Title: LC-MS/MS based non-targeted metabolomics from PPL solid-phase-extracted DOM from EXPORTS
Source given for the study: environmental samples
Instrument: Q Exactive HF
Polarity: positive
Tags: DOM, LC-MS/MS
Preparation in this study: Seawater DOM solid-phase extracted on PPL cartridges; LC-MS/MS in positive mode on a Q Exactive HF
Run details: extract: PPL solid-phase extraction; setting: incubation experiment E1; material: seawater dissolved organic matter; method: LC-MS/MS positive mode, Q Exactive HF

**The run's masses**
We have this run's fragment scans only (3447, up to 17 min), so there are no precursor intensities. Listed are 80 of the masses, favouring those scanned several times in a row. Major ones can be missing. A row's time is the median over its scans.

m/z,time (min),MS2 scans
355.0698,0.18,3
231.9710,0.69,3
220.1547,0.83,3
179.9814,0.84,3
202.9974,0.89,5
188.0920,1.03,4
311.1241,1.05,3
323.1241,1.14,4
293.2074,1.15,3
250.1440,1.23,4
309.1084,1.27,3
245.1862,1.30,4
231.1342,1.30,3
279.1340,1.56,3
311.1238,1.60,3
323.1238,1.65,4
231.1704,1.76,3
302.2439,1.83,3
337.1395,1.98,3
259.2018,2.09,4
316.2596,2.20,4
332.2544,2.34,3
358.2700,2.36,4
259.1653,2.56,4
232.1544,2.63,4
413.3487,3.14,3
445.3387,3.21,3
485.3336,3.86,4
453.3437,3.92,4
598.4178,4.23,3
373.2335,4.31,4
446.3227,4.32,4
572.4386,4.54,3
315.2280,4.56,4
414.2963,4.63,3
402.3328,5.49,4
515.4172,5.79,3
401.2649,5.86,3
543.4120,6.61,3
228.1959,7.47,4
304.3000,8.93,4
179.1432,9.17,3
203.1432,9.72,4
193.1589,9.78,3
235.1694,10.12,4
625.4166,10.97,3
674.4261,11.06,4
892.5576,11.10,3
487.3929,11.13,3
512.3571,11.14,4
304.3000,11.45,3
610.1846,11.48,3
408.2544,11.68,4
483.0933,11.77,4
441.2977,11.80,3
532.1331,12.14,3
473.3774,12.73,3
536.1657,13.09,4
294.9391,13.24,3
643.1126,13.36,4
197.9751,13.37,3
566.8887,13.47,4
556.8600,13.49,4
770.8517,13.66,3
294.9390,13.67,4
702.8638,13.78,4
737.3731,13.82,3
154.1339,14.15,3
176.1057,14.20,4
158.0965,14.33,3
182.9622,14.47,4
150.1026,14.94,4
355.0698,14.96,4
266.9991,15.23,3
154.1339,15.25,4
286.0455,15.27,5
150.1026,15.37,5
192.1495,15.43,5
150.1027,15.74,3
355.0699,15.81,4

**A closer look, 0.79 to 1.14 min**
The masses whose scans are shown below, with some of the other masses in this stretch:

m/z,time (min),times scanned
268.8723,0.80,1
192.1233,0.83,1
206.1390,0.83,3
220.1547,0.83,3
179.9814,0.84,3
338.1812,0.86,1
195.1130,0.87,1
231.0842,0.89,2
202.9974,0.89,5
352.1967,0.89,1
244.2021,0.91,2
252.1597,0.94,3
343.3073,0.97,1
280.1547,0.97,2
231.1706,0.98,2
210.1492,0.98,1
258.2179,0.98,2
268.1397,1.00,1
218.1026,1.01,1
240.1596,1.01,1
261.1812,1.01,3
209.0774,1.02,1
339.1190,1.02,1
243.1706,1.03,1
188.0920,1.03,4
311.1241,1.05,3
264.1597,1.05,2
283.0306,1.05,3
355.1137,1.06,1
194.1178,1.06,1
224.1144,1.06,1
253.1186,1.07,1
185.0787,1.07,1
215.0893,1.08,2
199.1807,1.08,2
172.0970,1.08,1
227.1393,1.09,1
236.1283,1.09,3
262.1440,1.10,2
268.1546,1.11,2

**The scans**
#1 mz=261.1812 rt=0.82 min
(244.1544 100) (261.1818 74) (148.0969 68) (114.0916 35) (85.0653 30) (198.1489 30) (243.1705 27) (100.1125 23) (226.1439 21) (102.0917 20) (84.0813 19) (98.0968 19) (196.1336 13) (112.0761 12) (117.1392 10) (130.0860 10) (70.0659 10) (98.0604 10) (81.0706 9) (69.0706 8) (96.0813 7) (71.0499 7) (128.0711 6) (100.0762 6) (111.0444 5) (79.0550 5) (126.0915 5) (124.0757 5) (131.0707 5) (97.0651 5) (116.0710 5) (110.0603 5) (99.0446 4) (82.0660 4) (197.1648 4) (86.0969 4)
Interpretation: Ion C12H25N2O4+, likely [M+H]+ of C12H24N2O4; structure open.

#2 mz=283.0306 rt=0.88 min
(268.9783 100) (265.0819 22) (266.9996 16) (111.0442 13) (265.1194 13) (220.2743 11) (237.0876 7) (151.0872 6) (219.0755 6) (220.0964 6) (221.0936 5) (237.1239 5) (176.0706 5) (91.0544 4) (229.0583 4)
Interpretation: Likely inorganic or metal-containing ion. This scan alone may not settle the call.

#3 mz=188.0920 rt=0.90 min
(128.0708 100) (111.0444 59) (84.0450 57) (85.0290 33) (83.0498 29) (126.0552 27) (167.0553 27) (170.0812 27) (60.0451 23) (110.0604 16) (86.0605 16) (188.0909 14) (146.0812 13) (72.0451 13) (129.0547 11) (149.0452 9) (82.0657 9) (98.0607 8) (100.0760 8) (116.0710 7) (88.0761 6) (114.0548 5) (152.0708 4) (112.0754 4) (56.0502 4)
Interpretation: The ion is C8H14NO4+. Likely class: Organooxygen compounds.

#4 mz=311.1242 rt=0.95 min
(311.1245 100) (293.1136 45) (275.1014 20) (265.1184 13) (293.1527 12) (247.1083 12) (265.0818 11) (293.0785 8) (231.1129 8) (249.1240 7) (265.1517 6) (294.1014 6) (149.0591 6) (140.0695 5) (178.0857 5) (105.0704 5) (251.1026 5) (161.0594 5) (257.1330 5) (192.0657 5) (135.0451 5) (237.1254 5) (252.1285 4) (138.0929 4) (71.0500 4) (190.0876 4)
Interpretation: Ion C14H19N2O6+, likely [M+H]+ of C14H18N2O6; structure open.

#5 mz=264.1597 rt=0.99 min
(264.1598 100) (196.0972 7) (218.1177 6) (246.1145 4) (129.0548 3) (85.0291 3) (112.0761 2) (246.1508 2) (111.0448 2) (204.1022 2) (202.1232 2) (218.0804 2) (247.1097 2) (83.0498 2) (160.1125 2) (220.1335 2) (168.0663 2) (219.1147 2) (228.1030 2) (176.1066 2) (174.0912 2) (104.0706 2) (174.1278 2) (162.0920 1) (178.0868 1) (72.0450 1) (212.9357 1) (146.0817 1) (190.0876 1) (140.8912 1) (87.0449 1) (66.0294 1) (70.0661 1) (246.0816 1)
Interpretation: Best ion formula, uncertain: C15H22NO3+.

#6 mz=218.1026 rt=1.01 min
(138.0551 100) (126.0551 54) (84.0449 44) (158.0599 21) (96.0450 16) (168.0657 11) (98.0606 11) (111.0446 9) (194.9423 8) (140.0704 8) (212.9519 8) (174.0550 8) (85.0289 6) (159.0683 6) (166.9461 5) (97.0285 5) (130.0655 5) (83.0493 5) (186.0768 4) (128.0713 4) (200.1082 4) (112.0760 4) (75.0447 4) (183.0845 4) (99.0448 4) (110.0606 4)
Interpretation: The ion is C9H16NO5+.
Structure candidates, most likely first: COC1C(O)C(CO)OC(O)C1NC(C)=O as [M+H-H2O]+: 7% | COCC1OC(O)C(NC(C)=O)C(O)C1O as [M+H-H2O]+: 5% | COC1C(CO)OC(O)C(NC(C)=O)C1O as [M+H-H2O]+: 4% | COC1C2COC(O2)C(NC(C)=O)C1O as [M+H]+: 3% | something else: 81%

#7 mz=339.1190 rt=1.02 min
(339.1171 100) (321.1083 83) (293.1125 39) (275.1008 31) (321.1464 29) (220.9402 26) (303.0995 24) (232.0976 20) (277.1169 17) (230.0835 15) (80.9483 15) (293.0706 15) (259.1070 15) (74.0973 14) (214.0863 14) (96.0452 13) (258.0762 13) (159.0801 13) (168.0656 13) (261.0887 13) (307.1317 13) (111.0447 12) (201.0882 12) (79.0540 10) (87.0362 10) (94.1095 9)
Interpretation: Precursor loses H2O to 321.1083, 2 H2O to 303.0995. By mass alone: 168.0656 C8H10NO3+, 111.0447 C6H7O2+, 96.0452 C5H6NO+, 79.0540 C6H7+.

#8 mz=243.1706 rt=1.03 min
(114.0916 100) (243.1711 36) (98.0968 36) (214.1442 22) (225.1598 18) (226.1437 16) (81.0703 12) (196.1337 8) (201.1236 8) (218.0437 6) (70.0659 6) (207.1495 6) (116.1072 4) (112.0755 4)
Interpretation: This mass peaks at the same time as that of scan 1, and the two masses fit one molecule, C12H24N2O4, as [M+H]+ there and [M+H-H2O]+ here. The ion is then C12H23N2O3+.

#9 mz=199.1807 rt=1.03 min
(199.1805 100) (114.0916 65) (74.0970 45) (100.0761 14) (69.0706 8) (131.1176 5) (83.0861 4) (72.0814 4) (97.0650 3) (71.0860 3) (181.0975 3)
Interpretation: Ion C11H23N2O+, likely [M+H]+ of C11H22N2O; structure open.

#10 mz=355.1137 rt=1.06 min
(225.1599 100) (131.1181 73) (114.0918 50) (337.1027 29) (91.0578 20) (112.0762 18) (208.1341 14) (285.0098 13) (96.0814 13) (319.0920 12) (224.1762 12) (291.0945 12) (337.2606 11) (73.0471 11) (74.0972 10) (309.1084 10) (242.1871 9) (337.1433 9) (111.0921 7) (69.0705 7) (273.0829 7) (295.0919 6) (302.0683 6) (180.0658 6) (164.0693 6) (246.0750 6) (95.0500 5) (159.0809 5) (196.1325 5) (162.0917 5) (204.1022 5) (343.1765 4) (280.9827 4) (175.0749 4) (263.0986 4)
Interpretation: Likely siloxane background ion. This scan alone may not settle the call.

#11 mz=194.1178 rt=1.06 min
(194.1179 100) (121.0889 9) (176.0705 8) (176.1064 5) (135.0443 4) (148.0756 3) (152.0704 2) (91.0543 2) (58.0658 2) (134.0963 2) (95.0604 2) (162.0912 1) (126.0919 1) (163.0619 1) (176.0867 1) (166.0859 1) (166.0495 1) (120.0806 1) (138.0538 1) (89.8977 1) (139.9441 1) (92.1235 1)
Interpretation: The ion is C11H16NO2+.

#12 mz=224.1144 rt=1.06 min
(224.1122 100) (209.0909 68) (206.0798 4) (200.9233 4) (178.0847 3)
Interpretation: No confident match or formula.

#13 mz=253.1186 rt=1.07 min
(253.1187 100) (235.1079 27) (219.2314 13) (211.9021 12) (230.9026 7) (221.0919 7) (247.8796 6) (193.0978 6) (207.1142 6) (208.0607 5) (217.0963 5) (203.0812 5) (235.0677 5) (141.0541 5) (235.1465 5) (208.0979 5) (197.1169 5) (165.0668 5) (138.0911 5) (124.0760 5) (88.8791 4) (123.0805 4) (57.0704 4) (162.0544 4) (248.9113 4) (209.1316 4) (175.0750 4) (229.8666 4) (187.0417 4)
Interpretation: Ion C12H17N2O4+, likely [M+H]+ of C12H16N2O4; structure open.
Structure candidates for C12H16N2O4 [M+H]+, most likely first: 3-ethyl-2,5-pyrazinedipropanoic acid, CCc1nc(CCC(=O)O)cnc1CCC(=O)O: 29% | OCC1Cc2nc3c(nc2CO1)C(CO)OCC3: 3% | something else: 68%

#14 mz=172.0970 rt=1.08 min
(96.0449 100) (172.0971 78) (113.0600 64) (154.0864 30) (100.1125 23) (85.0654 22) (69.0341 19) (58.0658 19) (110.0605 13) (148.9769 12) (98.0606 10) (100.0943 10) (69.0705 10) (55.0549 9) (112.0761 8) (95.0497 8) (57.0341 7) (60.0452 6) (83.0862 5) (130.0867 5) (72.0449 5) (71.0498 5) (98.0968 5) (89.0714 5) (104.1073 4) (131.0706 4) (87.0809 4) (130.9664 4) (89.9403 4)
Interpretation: The ion is C8H14NO3+.

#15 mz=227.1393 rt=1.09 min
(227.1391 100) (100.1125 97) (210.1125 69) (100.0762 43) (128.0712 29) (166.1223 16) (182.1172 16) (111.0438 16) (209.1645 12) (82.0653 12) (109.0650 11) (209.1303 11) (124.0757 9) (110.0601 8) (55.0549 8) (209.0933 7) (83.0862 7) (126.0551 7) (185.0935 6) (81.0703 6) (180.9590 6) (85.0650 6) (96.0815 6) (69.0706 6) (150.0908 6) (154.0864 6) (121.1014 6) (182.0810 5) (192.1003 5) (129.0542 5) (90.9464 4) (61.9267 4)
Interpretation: Ion C11H19N2O3+, likely [M+H]+ of C11H18N2O3; structure open.

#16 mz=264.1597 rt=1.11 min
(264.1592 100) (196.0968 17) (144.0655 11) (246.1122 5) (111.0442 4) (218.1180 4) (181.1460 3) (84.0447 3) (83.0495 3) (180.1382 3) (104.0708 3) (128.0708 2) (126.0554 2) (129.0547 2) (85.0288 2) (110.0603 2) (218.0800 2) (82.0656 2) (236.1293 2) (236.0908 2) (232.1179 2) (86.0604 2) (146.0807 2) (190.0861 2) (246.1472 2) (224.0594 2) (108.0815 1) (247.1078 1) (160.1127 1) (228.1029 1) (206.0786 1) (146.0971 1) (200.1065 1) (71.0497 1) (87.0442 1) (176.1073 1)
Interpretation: The ion is C15H22NO3+.

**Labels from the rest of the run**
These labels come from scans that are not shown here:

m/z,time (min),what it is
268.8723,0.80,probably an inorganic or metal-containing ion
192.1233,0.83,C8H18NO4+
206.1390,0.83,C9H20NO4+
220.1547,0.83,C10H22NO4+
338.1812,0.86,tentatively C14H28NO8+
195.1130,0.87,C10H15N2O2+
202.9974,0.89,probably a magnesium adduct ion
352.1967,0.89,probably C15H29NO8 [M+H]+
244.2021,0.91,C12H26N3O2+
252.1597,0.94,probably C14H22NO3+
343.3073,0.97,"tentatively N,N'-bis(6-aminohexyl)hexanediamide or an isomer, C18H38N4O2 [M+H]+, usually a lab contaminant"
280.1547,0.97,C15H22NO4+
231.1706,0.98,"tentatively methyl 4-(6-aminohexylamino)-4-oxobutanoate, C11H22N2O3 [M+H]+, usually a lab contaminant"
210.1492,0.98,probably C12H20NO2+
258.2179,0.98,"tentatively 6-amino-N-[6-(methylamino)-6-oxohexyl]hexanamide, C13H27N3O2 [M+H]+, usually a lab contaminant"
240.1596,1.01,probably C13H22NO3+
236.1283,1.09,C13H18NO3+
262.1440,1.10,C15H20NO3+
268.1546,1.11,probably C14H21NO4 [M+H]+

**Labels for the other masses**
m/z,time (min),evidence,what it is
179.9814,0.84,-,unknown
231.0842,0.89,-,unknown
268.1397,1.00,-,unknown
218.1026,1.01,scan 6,C9H16NO5+
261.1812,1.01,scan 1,probably C12H24N2O4 [M+H]+
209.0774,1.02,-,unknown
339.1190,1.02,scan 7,unknown
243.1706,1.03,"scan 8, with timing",probably [M+H-H2O]+ of the molecule that gives 261.1812 (C12H24N2O4)
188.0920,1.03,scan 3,C8H14NO4+
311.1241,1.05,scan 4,probably C14H18N2O6 [M+H]+
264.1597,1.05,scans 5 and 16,tentatively C15H22NO3+
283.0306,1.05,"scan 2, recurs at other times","probably an inorganic or metal-containing ion (perhaps background, or a peak's tail)"
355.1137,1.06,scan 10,probably a siloxane background ion
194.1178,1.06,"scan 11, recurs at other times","C11H16NO2+ (perhaps background, or a peak's tail)"
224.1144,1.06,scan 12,unknown
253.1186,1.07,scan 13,probably C12H16N2O4 [M+H]+
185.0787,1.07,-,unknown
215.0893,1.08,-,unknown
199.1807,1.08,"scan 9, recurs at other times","probably C11H22N2O [M+H]+ (perhaps background, or a peak's tail)"
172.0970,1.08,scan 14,C8H14NO3+
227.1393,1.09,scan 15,probably C11H18N2O3 [M+H]+

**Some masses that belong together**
- At 1.01 min, 2 masses probably come from one molecule, C12H24N2O4: 261.1812 [M+H]+ and 243.1706 [M+H-H2O]+.